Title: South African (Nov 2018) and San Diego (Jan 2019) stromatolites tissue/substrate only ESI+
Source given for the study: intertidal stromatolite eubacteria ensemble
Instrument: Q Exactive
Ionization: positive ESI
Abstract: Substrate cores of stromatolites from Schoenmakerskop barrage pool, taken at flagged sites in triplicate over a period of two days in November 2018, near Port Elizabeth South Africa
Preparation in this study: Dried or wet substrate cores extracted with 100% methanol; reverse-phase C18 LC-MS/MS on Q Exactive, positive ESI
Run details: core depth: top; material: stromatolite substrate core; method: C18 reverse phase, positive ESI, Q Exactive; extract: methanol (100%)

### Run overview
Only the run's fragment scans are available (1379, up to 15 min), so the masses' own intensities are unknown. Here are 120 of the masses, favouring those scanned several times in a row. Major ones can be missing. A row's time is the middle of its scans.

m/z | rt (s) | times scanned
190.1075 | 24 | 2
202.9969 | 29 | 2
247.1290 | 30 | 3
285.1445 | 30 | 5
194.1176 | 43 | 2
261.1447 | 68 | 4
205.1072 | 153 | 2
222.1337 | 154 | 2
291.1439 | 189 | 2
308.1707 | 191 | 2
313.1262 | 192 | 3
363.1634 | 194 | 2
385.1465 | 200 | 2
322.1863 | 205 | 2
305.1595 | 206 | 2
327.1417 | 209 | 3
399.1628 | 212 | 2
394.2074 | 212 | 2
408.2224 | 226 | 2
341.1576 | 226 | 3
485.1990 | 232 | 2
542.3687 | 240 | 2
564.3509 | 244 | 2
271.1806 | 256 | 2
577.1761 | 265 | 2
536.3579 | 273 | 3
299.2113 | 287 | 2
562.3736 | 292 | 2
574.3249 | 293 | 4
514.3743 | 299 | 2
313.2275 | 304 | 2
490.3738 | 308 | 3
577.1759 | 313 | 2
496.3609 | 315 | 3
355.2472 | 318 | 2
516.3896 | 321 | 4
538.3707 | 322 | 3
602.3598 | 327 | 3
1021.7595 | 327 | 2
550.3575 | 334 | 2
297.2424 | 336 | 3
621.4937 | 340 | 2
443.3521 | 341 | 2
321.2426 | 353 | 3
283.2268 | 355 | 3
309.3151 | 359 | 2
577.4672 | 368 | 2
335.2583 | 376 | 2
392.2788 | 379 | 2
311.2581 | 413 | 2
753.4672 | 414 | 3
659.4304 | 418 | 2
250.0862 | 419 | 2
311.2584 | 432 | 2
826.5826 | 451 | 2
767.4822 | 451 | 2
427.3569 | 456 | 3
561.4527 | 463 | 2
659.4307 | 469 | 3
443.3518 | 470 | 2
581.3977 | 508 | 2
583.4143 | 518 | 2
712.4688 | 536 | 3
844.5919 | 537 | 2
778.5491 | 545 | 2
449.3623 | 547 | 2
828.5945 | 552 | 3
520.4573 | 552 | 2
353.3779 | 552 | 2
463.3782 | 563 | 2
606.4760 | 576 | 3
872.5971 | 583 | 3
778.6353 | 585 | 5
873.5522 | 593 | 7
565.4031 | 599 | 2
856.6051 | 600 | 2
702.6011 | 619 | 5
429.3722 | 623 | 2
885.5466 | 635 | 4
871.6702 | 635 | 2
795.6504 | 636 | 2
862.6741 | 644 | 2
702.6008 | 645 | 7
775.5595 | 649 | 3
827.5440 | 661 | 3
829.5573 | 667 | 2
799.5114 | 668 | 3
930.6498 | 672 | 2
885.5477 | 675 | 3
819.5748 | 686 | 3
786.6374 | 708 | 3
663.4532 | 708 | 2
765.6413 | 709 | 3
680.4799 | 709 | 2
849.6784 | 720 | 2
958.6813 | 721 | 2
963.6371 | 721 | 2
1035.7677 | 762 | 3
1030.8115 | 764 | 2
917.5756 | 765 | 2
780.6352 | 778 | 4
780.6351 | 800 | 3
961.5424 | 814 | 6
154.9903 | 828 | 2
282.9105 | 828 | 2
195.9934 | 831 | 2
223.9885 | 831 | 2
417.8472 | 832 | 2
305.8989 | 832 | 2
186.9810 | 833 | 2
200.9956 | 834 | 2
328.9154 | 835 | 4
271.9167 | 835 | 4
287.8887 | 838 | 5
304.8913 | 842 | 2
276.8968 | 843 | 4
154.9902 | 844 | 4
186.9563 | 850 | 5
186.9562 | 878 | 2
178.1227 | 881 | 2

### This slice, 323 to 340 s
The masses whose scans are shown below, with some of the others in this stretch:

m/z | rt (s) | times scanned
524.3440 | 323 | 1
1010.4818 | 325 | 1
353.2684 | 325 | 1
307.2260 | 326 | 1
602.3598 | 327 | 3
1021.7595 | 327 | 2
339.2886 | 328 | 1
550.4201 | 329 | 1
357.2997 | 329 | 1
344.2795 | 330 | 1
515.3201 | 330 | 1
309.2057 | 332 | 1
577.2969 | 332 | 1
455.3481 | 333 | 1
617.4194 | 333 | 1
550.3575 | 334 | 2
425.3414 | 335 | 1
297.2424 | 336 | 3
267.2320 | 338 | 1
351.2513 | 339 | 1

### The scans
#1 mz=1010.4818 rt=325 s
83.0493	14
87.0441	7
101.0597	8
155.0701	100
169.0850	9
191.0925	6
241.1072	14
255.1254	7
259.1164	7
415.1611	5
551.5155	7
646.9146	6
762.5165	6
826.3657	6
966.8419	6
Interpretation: Low-mass fragments fit 101.0597 C5H9O2+, 87.0441 C4H7O2+, 83.0493 C5H7O+. No confident formula. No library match.

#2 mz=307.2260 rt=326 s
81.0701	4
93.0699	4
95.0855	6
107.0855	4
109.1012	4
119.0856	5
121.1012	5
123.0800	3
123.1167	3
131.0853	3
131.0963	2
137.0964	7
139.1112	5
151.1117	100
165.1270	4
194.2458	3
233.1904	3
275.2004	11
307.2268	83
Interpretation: Level 4: C19H31O3+.
Fragment ions:
307.2268 C19H31O3+ precursor
275.2004 C18H27O2+ loss of CH4O
165.1270 C11H17O+
151.1117 C10H15O+
139.1112 C9H15O+
137.0964 C9H13O+
121.1012 C9H13+
119.0856 C9H11+
109.1012 C8H13+
107.0855 C8H11+
95.0855 C7H11+

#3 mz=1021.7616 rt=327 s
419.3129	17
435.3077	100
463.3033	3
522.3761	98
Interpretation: Ion formula probably C56H106N2NaO12+.

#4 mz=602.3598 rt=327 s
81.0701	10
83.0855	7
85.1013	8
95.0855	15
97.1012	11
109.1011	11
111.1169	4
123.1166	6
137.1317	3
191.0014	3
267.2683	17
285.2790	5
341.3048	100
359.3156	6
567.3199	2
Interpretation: Tentatively the lipid SQMG 18:0 (C27H52O11S, [M+NH4]+).
Fragment ions:
359.3156 C21H43O4+
341.3048 C21H41O3+
285.2790 C18H37O2+
267.2683 C18H35O+
123.1166 C9H15+
111.1169 C8H15+
109.1011 C8H13+
97.1012 C7H13+
95.0855 C7H11+
85.1013 C6H13+
83.0855 C6H11+
81.0701 C6H9+

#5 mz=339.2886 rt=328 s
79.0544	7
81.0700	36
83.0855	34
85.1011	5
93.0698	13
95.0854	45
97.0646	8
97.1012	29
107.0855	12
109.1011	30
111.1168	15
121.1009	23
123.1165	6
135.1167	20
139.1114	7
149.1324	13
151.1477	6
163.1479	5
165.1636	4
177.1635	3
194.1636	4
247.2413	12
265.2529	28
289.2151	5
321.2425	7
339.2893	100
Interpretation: Composition C21H39O3+; not identified further. Class: Glycerolipids.
Fragment ions:
339.2893 C21H39O3+ precursor
265.2529 C18H33O+ loss of C3H6O2
247.2413 C18H31+ loss of C3H8O3
177.1635 C13H21+
165.1636 C12H21+
163.1479 C12H19+
151.1477 C11H19+
149.1324 C11H17+
139.1114 C9H15O+
135.1167 C10H15+
123.1165 C9H15+
121.1009 C9H13+
111.1168 C8H15+
109.1011 C8H13+
107.0855 C8H11+
97.1012 C7H13+
97.0646 C6H9O+
95.0854 C7H11+
93.0698 C7H9+
85.1011 C6H13+
83.0855 C6H11+
81.0700 C6H9+
79.0544 C6H7+

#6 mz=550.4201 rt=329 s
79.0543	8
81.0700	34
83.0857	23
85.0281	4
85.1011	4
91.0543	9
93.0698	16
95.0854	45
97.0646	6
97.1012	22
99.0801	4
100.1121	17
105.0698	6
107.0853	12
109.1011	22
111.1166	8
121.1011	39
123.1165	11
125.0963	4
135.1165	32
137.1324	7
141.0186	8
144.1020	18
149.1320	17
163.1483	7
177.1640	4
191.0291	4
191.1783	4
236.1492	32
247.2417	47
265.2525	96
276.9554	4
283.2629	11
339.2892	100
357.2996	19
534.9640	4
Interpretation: Low-mass fragments fit 163.1483 C12H19+, 149.1320 C11H17+, 144.1020 C7H14NO2+, 141.0186 C6H5O4+, 137.1324 C10H17+, 135.1165 C10H15+, 123.1165 C9H15+, 121.1011 C9H13+, 111.1166 C8H15+, 109.1011 C8H13+, 107.0853 C8H11+, 105.0698 C8H9+, 100.1121 C6H14N+, 97.1012 C7H13+, 95.0854 C7H11+, 93.0698 C7H9+, 91.0543 C7H7+, 83.0857 C6H11+, 81.0700 C6H9+, 79.0543 C6H7+. Tentative formulas, best first: C31H56N3O5+, score 0.15. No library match.

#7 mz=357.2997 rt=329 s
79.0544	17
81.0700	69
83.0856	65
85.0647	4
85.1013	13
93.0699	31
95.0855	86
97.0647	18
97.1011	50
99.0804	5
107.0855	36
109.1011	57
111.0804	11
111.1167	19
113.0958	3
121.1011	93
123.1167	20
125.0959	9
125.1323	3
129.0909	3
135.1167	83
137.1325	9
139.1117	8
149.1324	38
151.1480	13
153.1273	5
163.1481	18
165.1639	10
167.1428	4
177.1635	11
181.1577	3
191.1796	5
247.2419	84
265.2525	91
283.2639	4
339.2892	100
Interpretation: Lipid MG 18:1 (C21H40O4, [M+H]+), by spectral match. (monoacylglycerol).
Fragment ions:
339.2892 C21H39O3+ loss of H2O
265.2525 C18H33O+ loss of C3H8O3
247.2419 C18H31+
191.1796 C14H23+
177.1635 C13H21+
165.1639 C12H21+
163.1481 C12H19+
153.1273 C10H17O+
151.1480 C11H19+
149.1324 C11H17+
139.1117 C9H15O+
137.1325 C10H17+
135.1167 C10H15+
125.0959 C8H13O+
123.1167 C9H15+
121.1011 C9H13+
111.1167 C8H15+
111.0804 C7H11O+
109.1011 C8H13+
107.0855 C8H11+
97.1011 C7H13+
97.0647 C6H9O+
95.0855 C7H11+
93.0699 C7H9+
85.1013 C6H13+
83.0856 C6H11+
81.0700 C6H9+

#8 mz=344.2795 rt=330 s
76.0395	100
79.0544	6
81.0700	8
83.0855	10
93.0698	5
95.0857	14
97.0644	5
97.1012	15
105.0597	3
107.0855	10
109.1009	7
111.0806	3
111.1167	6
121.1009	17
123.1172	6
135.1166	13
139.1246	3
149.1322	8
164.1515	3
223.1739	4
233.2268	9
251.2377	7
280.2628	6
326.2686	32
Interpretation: Composition C19H38NO4+; not identified further. Class: Carboxylic acids and derivatives.
Fragment ions:
326.2686 C19H36NO3+ loss of H2O
280.2628 C18H34NO+ loss of CH2O2 + H2O
251.2377 C17H31O+ loss of C2H7NO3
233.2268 C17H29+
149.1322 C11H17+
135.1166 C10H15+
123.1172 C9H15+
121.1009 C9H13+
111.1167 C8H15+
109.1009 C8H13+
107.0855 C8H11+
97.1012 C7H13+
97.0644 C6H9O+
95.0857 C7H11+
93.0698 C7H9+
83.0855 C6H11+
81.0700 C6H9+
79.0544 C6H7+
76.0395 C2H6NO2+

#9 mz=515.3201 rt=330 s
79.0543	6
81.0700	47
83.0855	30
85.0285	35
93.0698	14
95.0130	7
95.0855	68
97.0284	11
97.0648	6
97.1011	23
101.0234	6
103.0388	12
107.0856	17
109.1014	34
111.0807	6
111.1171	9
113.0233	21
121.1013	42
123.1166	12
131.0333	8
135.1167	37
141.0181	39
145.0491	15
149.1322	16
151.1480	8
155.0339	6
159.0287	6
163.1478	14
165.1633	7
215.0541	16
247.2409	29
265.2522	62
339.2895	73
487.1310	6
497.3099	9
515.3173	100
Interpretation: Neutral losses: H2O to 497.3099, C6H8O6 to 339.2895. Tentative formulas, best first: C27H47O9+, score 0.80. The first would be C27H46O9 as [M+H]+. If C27H47O9+: fragment formulas: 497.3099 C27H45O8+, 339.2895 C21H39O3+, 265.2522 C18H33O+, 247.2409 C18H31+, 215.0541 C9H11O6+, 165.1633 C12H21+, 163.1478 C12H19+, 159.0287 C6H7O5+, 155.0339 C7H7O4+, 151.1480 C11H19+, 149.1322 C11H17+, 145.0491 C6H9O4+, 141.0181 C6H5O4+, 135.1167 C10H15+, 131.0333 C5H7O4+, 123.1166 C9H15+, 121.1013 C9H13+, 113.0233 C5H5O3+, 111.1171 C8H15+, 111.0807 C7H11O+, 109.1014 C8H13+, 107.0856 C8H11+, 103.0388 C4H7O3+, 101.0234 C4H5O3+, 97.1011 C7H13+, 97.0648 C6H9O+, 97.0284 C5H5O2+, 95.0855 C7H11+, 95.0130 C5H3O2+, 93.0698 C7H9+, 85.0285 C4H5O2+, 83.0855 C6H11+, 81.0700 C6H9+, 79.0543 C6H7+. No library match.

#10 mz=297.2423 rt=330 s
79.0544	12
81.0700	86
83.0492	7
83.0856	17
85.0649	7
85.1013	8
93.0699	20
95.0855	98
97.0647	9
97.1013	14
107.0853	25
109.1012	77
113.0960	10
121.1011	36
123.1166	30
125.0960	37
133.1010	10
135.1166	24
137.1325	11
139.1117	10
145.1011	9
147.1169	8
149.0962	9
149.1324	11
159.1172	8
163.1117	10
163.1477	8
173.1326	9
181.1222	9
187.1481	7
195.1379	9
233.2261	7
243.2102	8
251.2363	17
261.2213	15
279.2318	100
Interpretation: Composition C18H33O3+; not identified further.
Fragment ions:
279.2318 C18H31O2+ loss of H2O
261.2213 C18H29O+ loss of 2 H2O
251.2363 C17H31O+ loss of CH2O2
243.2102 C18H27+ loss of 3 H2O
233.2261 C17H29+ loss of CH2O2 + H2O
195.1379 C12H19O2+
181.1222 C11H17O2+
163.1477 C12H19+
163.1117 C11H15O+
159.1172 C12H15+
149.1324 C11H17+
149.0962 C10H13O+
147.1169 C11H15+
145.1011 C11H13+
139.1117 C9H15O+
137.1325 C10H17+
135.1166 C10H15+
133.1010 C10H13+
125.0960 C8H13O+
123.1166 C9H15+
121.1011 C9H13+
113.0960 C7H13O+
109.1012 C8H13+
107.0853 C8H11+
97.1013 C7H13+
97.0647 C6H9O+
95.0855 C7H11+
93.0699 C7H9+
85.1013 C6H13+
85.0649 C5H9O+
83.0856 C6H11+
83.0492 C5H7O+
81.0700 C6H9+
79.0544 C6H7+

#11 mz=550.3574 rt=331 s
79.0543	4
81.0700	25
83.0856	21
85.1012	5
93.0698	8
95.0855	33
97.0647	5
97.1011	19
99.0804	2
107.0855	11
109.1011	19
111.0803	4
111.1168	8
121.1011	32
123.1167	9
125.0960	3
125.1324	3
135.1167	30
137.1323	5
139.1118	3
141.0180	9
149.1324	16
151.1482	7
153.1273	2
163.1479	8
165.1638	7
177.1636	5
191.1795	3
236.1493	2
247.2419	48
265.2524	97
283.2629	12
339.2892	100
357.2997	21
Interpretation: Ion C27H52NO10+, likely [M+NH4]+ of C27H48O10; structure open.
Fragment ions:
357.2997 C21H41O4+
339.2892 C21H39O3+
283.2629 C18H35O2+
265.2524 C18H33O+
247.2419 C18H31+
177.1636 C13H21+
165.1638 C12H21+
163.1479 C12H19+
151.1482 C11H19+
149.1324 C11H17+
141.0180 C6H5O4+
137.1323 C10H17+
135.1167 C10H15+
123.1167 C9H15+
121.1011 C9H13+
111.1168 C8H15+
111.0803 C7H11O+
109.1011 C8H13+
107.0855 C8H11+
97.1011 C7H13+
97.0647 C6H9O+
95.0855 C7H11+
93.0698 C7H9+
85.1012 C6H13+
83.0856 C6H11+
81.0700 C6H9+
Chance of each structure for C27H48O10 [M+NH4]+:
CCCCCCCCC=CCCCCCCCC(=O)OCC(O)COC1OC(C(=O)O)C(O)C(O)C1O (in silico): 0.06
CCCCCCCCC=CCCCCCCCC(=O)OCC(CO)OC1OC(C(=O)O)C(O)C(O)C1O (in silico): 0.06
not listed: 0.88

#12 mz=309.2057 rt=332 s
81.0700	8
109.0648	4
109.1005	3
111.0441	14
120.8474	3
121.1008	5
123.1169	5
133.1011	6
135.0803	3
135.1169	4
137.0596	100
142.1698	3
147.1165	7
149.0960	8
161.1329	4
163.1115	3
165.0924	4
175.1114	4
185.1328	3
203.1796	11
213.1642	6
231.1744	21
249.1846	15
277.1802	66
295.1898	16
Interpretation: Ion C18H29O4+, likely [M+H]+ of C18H28O4; structure open.
Fragment ions:
295.1898 C17H27O4+ loss of CH2
277.1802 C17H25O3+ loss of CH4O
249.1846 C16H25O2+ loss of C2H4O2
231.1744 C16H23O+ loss of C2H6O3
213.1642 C16H21+
203.1796 C15H23+
175.1114 C12H15O+
149.0960 C10H13O+
147.1165 C11H15+
137.0596 C8H9O2+
135.1169 C10H15+
133.1011 C10H13+
123.1169 C9H15+
121.1008 C9H13+
111.0441 C6H7O2+
81.0700 C6H9+

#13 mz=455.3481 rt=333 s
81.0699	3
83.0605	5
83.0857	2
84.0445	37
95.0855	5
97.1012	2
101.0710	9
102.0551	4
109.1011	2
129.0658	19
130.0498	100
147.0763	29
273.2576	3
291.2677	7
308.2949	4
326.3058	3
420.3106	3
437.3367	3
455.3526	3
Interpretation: Ion C25H47N2O5+, likely [M+H]+ of C25H46N2O5; structure open. Class: Carboxylic acids and derivatives.
Fragment ions:
455.3526 C25H47N2O5+ precursor
291.2677 C20H35O+
147.0763 C5H11N2O3+
130.0498 C5H8NO3+
129.0658 C5H9N2O2+
101.0710 C4H9N2O+
95.0855 C7H11+
84.0445 C4H6NO+
83.0605 C4H7N2+

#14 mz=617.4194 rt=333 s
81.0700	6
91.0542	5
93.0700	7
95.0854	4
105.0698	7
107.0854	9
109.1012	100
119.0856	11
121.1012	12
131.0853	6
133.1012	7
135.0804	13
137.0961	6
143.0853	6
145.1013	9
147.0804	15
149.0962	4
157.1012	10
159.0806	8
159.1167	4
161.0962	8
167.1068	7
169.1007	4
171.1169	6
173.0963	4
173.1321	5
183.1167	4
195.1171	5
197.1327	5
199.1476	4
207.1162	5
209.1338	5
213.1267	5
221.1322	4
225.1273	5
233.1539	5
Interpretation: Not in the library, but it fragments like Fucoxanthin (CC(=O)OC1CC(C)(C)C(=C=CC(C)=CC=CC(C)=CC=CC=C(C)C=CC=C(C)C(=O)CC23OC2(C)CC(O)CC3(C)C)C(C)(O)C1) offset by -42.0106 = -C2H2O. That gives C40H56O5 ([M+H]+). Probably an acetyl group removed; the site is not known. Treat the relationship as a lead only.
Fragment ions:
221.1322 C17H17+
207.1162 C16H15+
197.1327 C15H17+
195.1171 C15H15+
183.1167 C14H15+
173.1321 C13H17+
173.0963 C12H13O+
171.1169 C13H15+
169.1007 C13H13+
161.0962 C11H13O+
159.1167 C12H15+
159.0806 C11H11O+
157.1012 C12H13+
149.0962 C10H13O+
147.0804 C10H11O+
145.1013 C11H13+
143.0853 C11H11+
137.0961 C9H13O+
135.0804 C9H11O+
133.1012 C10H13+
131.0853 C10H11+
121.1012 C9H13+
119.0856 C9H11+
109.1012 C8H13+
107.0854 C8H11+
105.0698 C8H9+
95.0854 C7H11+
93.0700 C7H9+
91.0542 C7H7+
81.0700 C6H9+

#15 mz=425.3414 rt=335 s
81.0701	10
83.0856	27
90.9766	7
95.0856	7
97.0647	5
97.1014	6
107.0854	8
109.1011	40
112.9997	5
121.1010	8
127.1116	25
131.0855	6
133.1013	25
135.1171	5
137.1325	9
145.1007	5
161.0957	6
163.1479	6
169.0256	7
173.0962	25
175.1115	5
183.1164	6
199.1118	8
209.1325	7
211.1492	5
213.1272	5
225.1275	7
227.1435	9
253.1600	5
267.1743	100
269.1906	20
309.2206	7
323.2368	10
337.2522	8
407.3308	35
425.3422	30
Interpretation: Composition C29H45O2+; not identified further. Class: Steroids and steroid derivatives.
Fragment ions:
425.3422 C29H45O2+ precursor
407.3308 C29H43O+ loss of H2O
337.2522 C24H33O+ loss of C5H12O
323.2368 C23H31O+
309.2206 C22H29O+
269.1906 C19H25O+
267.1743 C19H23O+
227.1435 C16H19O+
225.1275 C16H17O+
213.1272 C15H17O+
209.1325 C16H17+
199.1118 C14H15O+
183.1164 C14H15+
175.1115 C12H15O+
173.0962 C12H13O+
163.1479 C12H19+
161.0957 C11H13O+
145.1007 C11H13+
137.1325 C10H17+
135.1171 C10H15+
133.1013 C10H13+
131.0855 C10H11+
127.1116 C8H15O+
121.1010 C9H13+
109.1011 C8H13+
107.0854 C8H11+
97.1014 C7H13+
97.0647 C6H9O+
95.0856 C7H11+
83.0856 C6H11+
81.0701 C6H9+

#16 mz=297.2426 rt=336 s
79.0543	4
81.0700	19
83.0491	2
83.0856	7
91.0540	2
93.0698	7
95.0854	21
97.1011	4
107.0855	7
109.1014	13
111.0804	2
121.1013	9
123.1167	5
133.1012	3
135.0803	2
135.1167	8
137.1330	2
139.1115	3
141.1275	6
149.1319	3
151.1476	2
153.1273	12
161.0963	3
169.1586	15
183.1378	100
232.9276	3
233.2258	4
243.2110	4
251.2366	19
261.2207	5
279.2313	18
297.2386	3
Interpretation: Composition C18H33O3+; not identified further.
Fragment ions:
279.2313 C18H31O2+ loss of H2O
261.2207 C18H29O+ loss of 2 H2O
251.2366 C17H31O+ loss of CH2O2
183.1378 C11H19O2+
169.1586 C11H21O+
153.1273 C10H17O+
141.1275 C9H17O+
135.1167 C10H15+
123.1167 C9H15+
121.1013 C9H13+
109.1014 C8H13+
107.0855 C8H11+
97.1011 C7H13+
95.0854 C7H11+
93.0698 C7H9+
83.0856 C6H11+
81.0700 C6H9+
79.0543 C6H7+

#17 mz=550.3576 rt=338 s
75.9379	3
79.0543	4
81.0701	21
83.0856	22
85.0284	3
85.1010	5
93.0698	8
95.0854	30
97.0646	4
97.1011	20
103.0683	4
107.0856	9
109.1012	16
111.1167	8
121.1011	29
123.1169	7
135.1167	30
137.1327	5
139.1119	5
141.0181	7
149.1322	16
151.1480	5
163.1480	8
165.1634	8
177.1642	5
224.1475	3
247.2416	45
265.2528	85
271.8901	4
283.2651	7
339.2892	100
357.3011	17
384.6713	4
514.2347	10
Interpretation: Ion C27H52NO10+, likely [M+NH4]+ of C27H48O10; structure open.
Fragment ions:
357.3011 C21H41O4+
339.2892 C21H39O3+
265.2528 C18H33O+
247.2416 C18H31+
177.1642 C13H21+
165.1634 C12H21+
163.1480 C12H19+
151.1480 C11H19+
149.1322 C11H17+
141.0181 C6H5O4+
139.1119 C9H15O+
137.1327 C10H17+
135.1167 C10H15+
123.1169 C9H15+
121.1011 C9H13+
111.1167 C8H15+
109.1012 C8H13+
107.0856 C8H11+
97.1011 C7H13+
97.0646 C6H9O+
95.0854 C7H11+
93.0698 C7H9+
85.1010 C6H13+
83.0856 C6H11+
81.0701 C6H9+
79.0543 C6H7+
Chance of each structure for C27H48O10 [M+NH4]+:
CCCCCCCCC=CCCCCCCCC(=O)OCC(O)COC1OC(C(=O)O)C(O)C(O)C1O (in silico): 0.06
CCCCCCCCC=CCCCCCCCC(=O)OCC(CO)OC1OC(C(=O)O)C(O)C(O)C1O (in silico): 0.06
not listed: 0.88

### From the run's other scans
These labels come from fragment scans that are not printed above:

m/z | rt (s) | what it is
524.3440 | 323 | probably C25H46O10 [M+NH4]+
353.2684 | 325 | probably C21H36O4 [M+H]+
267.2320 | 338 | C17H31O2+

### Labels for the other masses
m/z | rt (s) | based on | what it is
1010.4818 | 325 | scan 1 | not assigned
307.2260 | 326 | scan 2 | C19H31O3+
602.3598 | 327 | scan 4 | tentatively SQMG 18:0, C27H52O11S [M+NH4]+
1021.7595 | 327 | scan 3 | tentatively C56H106N2NaO12+
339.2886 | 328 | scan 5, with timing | probably [M+H-H2O]+ of the molecule that gives 357.2997 (putatively MG 18:1)
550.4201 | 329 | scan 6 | not assigned
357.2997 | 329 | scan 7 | putatively MG 18:1, C21H40O4 [M+H]+
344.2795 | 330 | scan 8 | C19H38NO4+
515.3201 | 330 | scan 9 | not assigned
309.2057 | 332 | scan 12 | probably C18H28O4 [M+H]+
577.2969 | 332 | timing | probably [M+2Na-H]+ of the molecule that gives 550.3575 (C27H48O10)
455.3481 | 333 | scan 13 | probably C25H46N2O5 [M+H]+
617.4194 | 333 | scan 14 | probably C40H56O5 [M+H]+
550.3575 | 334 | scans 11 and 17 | probably C27H48O10 [M+NH4]+
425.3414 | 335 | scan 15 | C29H45O2+
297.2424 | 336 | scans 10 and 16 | C18H33O3+
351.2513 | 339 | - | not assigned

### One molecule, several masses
- At 329 s, 2 masses probably come from one molecule, putatively MG 18:1 (C21H40O4): 357.2997 [M+H]+ and 339.2886 [M+H-H2O]+.
- At 334 s, 2 masses probably come from one molecule, C27H48O10: 550.3575 [M+NH4]+ and 577.2969 [M+2Na-H]+.